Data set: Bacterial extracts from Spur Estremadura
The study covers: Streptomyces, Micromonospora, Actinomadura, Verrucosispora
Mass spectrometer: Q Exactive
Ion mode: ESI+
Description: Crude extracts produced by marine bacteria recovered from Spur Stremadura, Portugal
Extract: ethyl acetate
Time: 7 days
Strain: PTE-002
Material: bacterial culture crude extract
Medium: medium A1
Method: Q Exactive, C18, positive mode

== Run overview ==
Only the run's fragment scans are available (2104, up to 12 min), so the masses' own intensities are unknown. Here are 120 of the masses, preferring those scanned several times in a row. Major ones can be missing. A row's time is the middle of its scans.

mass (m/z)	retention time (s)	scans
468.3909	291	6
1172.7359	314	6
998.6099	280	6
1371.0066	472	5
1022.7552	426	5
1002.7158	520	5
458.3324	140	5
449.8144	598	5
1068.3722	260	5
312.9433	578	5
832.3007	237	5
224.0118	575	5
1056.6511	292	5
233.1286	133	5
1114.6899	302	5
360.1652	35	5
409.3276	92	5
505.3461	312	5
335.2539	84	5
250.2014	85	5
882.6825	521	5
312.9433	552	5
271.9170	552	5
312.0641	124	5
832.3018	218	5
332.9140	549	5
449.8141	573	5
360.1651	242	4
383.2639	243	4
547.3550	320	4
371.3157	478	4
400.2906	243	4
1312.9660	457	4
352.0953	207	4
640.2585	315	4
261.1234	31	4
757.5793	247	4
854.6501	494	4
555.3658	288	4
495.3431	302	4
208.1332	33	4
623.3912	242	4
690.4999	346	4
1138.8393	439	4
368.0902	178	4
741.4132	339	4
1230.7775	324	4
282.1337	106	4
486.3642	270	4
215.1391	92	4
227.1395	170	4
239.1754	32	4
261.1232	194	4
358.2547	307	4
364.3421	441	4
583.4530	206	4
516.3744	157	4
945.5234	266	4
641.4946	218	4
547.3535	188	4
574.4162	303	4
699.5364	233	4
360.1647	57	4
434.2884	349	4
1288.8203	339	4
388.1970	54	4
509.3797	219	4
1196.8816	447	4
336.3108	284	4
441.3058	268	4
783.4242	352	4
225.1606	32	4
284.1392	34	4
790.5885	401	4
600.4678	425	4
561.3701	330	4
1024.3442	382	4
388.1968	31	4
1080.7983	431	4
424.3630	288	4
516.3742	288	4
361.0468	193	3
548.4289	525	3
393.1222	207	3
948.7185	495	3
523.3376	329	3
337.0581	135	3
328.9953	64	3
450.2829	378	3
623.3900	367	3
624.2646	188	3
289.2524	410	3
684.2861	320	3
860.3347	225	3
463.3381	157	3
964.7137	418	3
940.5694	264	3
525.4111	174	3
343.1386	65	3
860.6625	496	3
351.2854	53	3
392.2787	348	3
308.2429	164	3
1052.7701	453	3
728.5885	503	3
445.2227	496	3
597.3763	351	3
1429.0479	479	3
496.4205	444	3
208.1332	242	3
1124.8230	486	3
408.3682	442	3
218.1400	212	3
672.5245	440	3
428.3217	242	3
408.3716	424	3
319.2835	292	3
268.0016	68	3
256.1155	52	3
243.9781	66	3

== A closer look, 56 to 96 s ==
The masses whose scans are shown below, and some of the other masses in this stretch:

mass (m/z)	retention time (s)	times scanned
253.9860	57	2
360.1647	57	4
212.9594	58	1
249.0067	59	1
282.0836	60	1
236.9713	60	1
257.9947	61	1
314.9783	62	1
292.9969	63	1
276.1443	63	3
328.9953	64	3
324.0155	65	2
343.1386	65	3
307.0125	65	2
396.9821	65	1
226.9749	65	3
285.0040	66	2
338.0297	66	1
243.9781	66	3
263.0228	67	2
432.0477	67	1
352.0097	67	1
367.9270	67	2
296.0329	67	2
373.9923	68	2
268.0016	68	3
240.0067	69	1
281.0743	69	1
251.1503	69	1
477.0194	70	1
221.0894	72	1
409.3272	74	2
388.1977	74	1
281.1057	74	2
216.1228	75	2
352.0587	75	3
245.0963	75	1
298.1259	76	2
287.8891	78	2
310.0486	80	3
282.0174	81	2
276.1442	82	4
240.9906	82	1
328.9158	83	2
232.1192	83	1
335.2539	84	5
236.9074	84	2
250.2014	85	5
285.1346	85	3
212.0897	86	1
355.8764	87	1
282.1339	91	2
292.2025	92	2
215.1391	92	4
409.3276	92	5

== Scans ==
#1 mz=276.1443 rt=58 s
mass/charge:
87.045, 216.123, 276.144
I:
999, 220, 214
[M+H]+ of C12H21NO6, probably 2-[bis(2-acetyloxyethyl)amino]ethyl acetate, CC(=O)OCCN(CCOC(C)=O)CCOC(C)=O. Estimated probability 0.76. Likely class: Carboxylic acids and derivatives.
Peak formulas, by exact mass:
  m/z 87.045 C4H7O2+ (piece *CCOC(C)=O)
  m/z 216.123 C10H18NO4+ (piece *CCN(CCOC(C)=O)CCOC(C)=O)
  m/z 276.144 C12H22NO6+ precursor
Candidates for C12H21NO6 [M+H]+, with the chance of each:
  2-[bis(2-acetyloxyethyl)amino]ethyl acetate, CC(=O)OCCN(CCOC(C)=O)CCOC(C)=O: 76%
  other: 24%

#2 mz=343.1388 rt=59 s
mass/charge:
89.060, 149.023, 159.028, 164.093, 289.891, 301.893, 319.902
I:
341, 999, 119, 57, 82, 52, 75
[M+H]+ of C16H22O8; a weak lead is bis[2-(2-hydroxyethoxy)ethyl] benzene-1,2-dicarboxylate, O=C(OCCOCCO)c1ccccc1C(=O)OCCOCCO or something close to it. Estimated probability 0.51.
Peak formulas, by exact mass:
  m/z 89.060 C4H9O2+
  m/z 149.023 C8H5O3+ (C8H18O5 lost)
  m/z 159.028 C6H7O5+ (C10H16O3 lost)
Candidates for C16H22O8 [M+H]+, with the chance of each:
  bis[2-(2-hydroxyethoxy)ethyl] benzene-1,2-dicarboxylate, O=C(OCCOCCO)c1ccccc1C(=O)OCCOCCO: 36%
  other: 64%

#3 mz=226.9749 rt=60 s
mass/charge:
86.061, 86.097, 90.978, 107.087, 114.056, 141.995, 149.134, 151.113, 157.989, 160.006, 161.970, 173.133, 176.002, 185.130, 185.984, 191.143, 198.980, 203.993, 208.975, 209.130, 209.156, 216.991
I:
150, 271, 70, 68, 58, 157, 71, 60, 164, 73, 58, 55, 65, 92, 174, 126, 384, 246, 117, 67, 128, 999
Reads as iron adduct ion (FeC6H7N2O4+). Estimated probability 0.72.

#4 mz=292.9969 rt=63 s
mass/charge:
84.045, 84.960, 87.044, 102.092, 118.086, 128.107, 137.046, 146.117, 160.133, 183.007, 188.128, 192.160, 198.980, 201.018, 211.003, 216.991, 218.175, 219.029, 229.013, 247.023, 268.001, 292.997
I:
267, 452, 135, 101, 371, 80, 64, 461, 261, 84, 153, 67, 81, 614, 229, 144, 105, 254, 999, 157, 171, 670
By mass alone: 87.044 C4H7O2+, 84.045 C4H6NO+. Often a marker: 84.045 (glutamate or glutamine fragment); isomers are possible. No formula scored well. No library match.

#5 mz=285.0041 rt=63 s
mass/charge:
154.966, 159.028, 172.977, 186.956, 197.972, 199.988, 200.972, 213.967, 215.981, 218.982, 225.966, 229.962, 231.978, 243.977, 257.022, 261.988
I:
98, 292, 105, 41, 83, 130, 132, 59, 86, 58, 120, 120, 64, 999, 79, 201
Reads as inorganic or metal-containing ion. Estimated probability 0.80.

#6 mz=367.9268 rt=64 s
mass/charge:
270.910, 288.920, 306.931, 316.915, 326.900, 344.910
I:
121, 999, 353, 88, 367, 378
Reads as inorganic or metal-containing ion. Estimated probability 0.80.

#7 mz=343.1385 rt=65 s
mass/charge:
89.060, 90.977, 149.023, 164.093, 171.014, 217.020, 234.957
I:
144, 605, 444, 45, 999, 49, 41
[M+H]+ of C16H22O8; best candidate, uncertain: bis[2-(2-hydroxyethoxy)ethyl] benzene-1,2-dicarboxylate, O=C(OCCOCCO)c1ccccc1C(=O)OCCOCCO. Estimated probability 0.51. Likely class: Benzene and substituted derivatives.
Peak formulas, by exact mass:
  m/z 89.060 C4H9O2+
  m/z 149.023 C8H5O3+ (C8H18O5 lost)
Candidates for C16H22O8 [M+H]+, with the chance of each:
  bis[2-(2-hydroxyethoxy)ethyl] benzene-1,2-dicarboxylate, O=C(OCCOCCO)c1ccccc1C(=O)OCCOCCO: 51%
  other: 49%

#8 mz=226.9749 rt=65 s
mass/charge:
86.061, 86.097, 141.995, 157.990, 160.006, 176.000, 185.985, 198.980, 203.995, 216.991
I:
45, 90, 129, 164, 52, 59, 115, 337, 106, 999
Reads as iron adduct ion (FeC6H7N2O4+). Estimated probability 0.72.

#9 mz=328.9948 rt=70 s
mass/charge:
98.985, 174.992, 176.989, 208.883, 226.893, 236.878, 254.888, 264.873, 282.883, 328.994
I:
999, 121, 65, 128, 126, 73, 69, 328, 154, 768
Reads as inorganic or metal-containing ion. Estimated probability 0.65.

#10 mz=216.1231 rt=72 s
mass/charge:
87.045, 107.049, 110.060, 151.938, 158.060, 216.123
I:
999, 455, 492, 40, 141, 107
Ion formula C10H18NO4+; adduct and structure open. Estimated probability 0.99.
Peak formulas, by exact mass:
  m/z 87.045 C4H7O2+ (C6H11NO2 lost)
  m/z 107.049 C7H7O+
  m/z 110.060 C6H8NO+ (C4H10O3 lost)
  m/z 216.123 C10H18NO4+ precursor

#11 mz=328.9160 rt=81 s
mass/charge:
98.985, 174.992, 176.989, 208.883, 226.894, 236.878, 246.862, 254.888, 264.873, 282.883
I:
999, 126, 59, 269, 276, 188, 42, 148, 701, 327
Reads as inorganic or metal-containing ion. Estimated probability 0.80.

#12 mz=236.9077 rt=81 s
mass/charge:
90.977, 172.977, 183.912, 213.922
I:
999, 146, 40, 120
Reads as inorganic or metal-containing ion. Estimated probability 0.80.

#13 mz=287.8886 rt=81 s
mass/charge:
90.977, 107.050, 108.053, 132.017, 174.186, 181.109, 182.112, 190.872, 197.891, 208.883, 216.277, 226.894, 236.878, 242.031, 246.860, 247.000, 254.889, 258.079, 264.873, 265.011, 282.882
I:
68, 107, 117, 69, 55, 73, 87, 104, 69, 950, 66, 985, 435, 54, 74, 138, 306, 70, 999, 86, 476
Reads as inorganic or metal-containing ion. Estimated probability 0.80.

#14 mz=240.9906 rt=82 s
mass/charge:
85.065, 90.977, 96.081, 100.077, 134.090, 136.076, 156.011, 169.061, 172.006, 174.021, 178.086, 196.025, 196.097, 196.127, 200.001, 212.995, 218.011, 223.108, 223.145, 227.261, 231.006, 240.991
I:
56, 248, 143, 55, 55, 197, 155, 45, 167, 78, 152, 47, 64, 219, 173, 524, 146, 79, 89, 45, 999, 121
Neutral losses: CO to 212.995. No formula scored well. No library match.

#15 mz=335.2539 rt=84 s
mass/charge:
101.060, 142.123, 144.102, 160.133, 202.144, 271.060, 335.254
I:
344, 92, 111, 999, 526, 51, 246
C16H35N2O5+; most likely C16H34N2O5 as [M+H]+. No structure assigned. Estimated probability 0.86.
Peak formulas, by exact mass:
  m/z 101.060 C5H9O2+
  m/z 142.123 C8H16NO+ (C8H19NO4 lost)
  m/z 144.102 C7H14NO2+ (C9H21NO3 lost)
  m/z 160.133 C8H18NO2+ (C8H17NO3 lost)
  m/z 202.144 C10H20NO3+ (C6H15NO2 lost)
  m/z 335.254 C16H35N2O5+ precursor
Candidates for C16H34N2O5 [M+H]+, with the chance of each:
  CC(=O)OC(C)CN(CCN(CC(C)O)CC(C)O)CC(C)O (in silico): 15%
  other: 85%

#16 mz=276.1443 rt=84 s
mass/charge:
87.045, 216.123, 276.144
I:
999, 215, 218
[M+H]+ of C12H21NO6, probably 2-[bis(2-acetyloxyethyl)amino]ethyl acetate, CC(=O)OCCN(CCOC(C)=O)CCOC(C)=O. Estimated probability 0.76. Likely class: Carboxylic acids and derivatives.
Peak formulas, by exact mass:
  m/z 87.045 C4H7O2+ (piece *CCOC(C)=O)
  m/z 216.123 C10H18NO4+ (piece *CCN(CCOC(C)=O)CCOC(C)=O)
  m/z 276.144 C12H22NO6+ precursor
Candidates for C12H21NO6 [M+H]+, with the chance of each:
  2-[bis(2-acetyloxyethyl)amino]ethyl acetate, CC(=O)OCCN(CCOC(C)=O)CCOC(C)=O: 76%
  other: 24%

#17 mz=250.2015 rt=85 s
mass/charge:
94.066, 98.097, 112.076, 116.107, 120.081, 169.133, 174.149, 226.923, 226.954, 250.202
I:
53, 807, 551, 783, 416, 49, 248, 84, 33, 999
Best ion formula, uncertain: C12H28NO4+. Estimated probability 0.53.
Peak formulas, by exact mass:
  m/z 94.066 C6H8N+
  m/z 98.097 C6H12N+
  m/z 112.076 C6H10NO+
  m/z 116.107 C6H14NO+ (C6H14O3 lost)
  m/z 120.081 C8H10N+
  m/z 174.149 C9H20NO2+ (C3H8O2 lost)
  m/z 250.202 C12H28NO4+ precursor

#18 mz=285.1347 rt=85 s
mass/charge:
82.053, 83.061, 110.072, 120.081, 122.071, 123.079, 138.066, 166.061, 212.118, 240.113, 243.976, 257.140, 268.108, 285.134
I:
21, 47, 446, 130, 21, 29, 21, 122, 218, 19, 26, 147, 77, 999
Likely CYCLO(-HIS-PHE), O=C1NC(Cc2cnc[nH]2)C(=O)NC1Cc1ccccc1 or a close isomer (C15H16N4O2, [M+H]+). Estimated probability 0.71. Likely class: Carboxylic acids and derivatives.
Peak formulas, by exact mass:
  m/z 83.061 C4H7N2+
  m/z 110.072 C5H8N3+ (C10H9NO2 lost)
  m/z 120.081 C8H10N+ (C7H7N3O2 lost)
  m/z 122.071 C6H8N3+ (C9H9NO2 lost)
  m/z 138.066 C6H8N3O+ (C9H9NO lost)
  m/z 166.061 C7H8N3O2+ (C8H9N lost)
  m/z 212.118 C13H14N3+ (C2H3NO2 lost)
  m/z 240.113 C14H14N3O+ (CH3NO lost)
  m/z 257.140 C14H17N4O+ (CO lost)
  m/z 268.108 C15H14N3O2+ (NH3 lost)
  m/z 285.134 C15H17N4O2+ precursor

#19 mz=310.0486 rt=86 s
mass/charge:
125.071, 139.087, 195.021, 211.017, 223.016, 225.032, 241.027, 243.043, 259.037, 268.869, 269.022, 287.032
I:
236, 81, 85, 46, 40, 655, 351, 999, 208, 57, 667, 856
By mass alone: 125.071 C6H9N2O+. No formula scored well. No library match.

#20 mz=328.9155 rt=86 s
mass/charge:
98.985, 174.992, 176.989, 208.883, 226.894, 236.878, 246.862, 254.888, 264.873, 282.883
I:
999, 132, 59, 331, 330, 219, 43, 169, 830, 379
Reads as inorganic or metal-containing ion. Estimated probability 0.80.

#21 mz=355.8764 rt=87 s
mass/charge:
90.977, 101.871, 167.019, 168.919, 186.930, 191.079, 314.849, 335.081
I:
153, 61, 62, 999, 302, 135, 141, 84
Reads as inorganic or metal-containing ion. Estimated probability 0.80.

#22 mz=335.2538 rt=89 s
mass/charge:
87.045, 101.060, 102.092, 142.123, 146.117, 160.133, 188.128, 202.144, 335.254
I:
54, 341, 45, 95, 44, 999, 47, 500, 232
C16H35N2O5+; most likely C16H34N2O5 as [M+H]+. No structure assigned. Estimated probability 0.86.
Peak formulas, by exact mass:
  m/z 87.045 C4H7O2+
  m/z 101.060 C5H9O2+
  m/z 102.092 C5H12NO+
  m/z 142.123 C8H16NO+ (C8H19NO4 lost)
  m/z 146.117 C7H16NO2+ (C9H19NO3 lost)
  m/z 160.133 C8H18NO2+ (C8H17NO3 lost)
  m/z 188.128 C9H18NO3+ (C7H17NO2 lost)
  m/z 202.144 C10H20NO3+ (C6H15NO2 lost)
  m/z 335.254 C16H35N2O5+ precursor
Candidates for C16H34N2O5 [M+H]+, with the chance of each:
  CC(=O)OC(C)CN(CCN(CC(C)O)CC(C)O)CC(C)O (in silico): 15%
  other: 85%

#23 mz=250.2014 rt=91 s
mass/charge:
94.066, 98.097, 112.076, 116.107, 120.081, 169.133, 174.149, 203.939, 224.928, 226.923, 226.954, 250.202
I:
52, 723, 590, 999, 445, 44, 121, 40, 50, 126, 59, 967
Best ion formula, uncertain: C12H28NO4+. Estimated probability 0.53.
Peak formulas, by exact mass:
  m/z 94.066 C6H8N+
  m/z 98.097 C6H12N+
  m/z 112.076 C6H10NO+
  m/z 116.107 C6H14NO+ (C6H14O3 lost)
  m/z 120.081 C8H10N+
  m/z 174.149 C9H20NO2+ (C3H8O2 lost)
  m/z 250.202 C12H28NO4+ precursor

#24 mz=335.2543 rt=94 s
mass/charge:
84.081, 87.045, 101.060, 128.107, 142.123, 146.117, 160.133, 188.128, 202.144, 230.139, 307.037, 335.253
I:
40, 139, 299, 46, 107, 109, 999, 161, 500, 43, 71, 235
C16H35N2O5+; most likely C16H34N2O5 as [M+H]+. No structure assigned. Estimated probability 0.86.
Peak formulas, by exact mass:
  m/z 84.081 C5H10N+
  m/z 87.045 C4H7O2+
  m/z 101.060 C5H9O2+
  m/z 128.107 C7H14NO+
  m/z 142.123 C8H16NO+ (C8H19NO4 lost)
  m/z 146.117 C7H16NO2+ (C9H19NO3 lost)
  m/z 160.133 C8H18NO2+ (C8H17NO3 lost)
  m/z 188.128 C9H18NO3+ (C7H17NO2 lost)
  m/z 202.144 C10H20NO3+ (C6H15NO2 lost)
  m/z 335.253 C16H35N2O5+ precursor
Candidates for C16H34N2O5 [M+H]+, with the chance of each:
  CC(=O)OC(C)CN(CCN(CC(C)O)CC(C)O)CC(C)O (in silico): 15%
  other: 85%

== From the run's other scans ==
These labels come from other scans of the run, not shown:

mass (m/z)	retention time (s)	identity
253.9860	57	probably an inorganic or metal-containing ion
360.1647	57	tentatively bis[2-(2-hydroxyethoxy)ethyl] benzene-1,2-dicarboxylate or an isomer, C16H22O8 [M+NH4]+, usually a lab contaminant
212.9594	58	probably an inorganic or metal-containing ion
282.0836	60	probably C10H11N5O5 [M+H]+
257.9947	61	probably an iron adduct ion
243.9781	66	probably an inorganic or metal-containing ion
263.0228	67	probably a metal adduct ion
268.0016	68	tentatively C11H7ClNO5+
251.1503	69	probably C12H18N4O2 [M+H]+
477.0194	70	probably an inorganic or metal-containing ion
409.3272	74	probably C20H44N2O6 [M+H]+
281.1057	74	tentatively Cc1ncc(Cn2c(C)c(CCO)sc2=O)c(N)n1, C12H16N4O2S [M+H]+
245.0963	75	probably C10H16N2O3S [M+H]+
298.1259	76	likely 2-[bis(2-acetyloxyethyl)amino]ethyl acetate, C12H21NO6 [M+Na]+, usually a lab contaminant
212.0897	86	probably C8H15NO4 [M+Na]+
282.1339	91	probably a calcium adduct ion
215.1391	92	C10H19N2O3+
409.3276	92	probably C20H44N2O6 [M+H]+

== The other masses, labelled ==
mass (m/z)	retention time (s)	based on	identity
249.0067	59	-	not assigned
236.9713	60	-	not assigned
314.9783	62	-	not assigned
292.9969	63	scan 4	not assigned
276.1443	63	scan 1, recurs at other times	likely 2-[bis(2-acetyloxyethyl)amino]ethyl acetate, C12H21NO6 [M+H]+, usually a lab contaminant (perhaps background, or a peak's tail)
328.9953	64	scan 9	probably an inorganic or metal-containing ion
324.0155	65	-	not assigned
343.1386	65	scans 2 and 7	tentatively bis[2-(2-hydroxyethoxy)ethyl] benzene-1,2-dicarboxylate or an isomer, C16H22O8 [M+H]+, usually a lab contaminant
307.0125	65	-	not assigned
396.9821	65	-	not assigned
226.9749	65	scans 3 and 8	probably an iron adduct ion
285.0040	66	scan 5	probably an inorganic or metal-containing ion
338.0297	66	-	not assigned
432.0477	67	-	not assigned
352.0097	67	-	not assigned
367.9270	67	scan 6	probably an inorganic or metal-containing ion
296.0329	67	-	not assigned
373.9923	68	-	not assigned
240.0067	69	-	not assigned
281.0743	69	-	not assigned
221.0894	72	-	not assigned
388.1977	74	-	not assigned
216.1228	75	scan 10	C10H18NO4+
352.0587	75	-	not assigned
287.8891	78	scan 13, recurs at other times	probably an inorganic or metal-containing ion (perhaps background, or a peak's tail)
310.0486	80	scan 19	not assigned
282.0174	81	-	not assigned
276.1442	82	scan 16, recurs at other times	likely 2-[bis(2-acetyloxyethyl)amino]ethyl acetate, C12H21NO6 [M+H]+, usually a lab contaminant (perhaps background, or a peak's tail)
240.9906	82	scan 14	not assigned
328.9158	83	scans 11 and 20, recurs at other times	probably an inorganic or metal-containing ion (perhaps background, or a peak's tail)
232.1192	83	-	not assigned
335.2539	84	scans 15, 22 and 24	probably C16H34N2O5 [M+H]+
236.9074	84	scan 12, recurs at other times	probably an inorganic or metal-containing ion (perhaps background, or a peak's tail)
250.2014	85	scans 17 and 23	tentatively C12H28NO4+
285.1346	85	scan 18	likely CYCLO(-HIS-PHE) or an isomer, C15H16N4O2 [M+H]+
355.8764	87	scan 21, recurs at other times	probably an inorganic or metal-containing ion (perhaps background, or a peak's tail)
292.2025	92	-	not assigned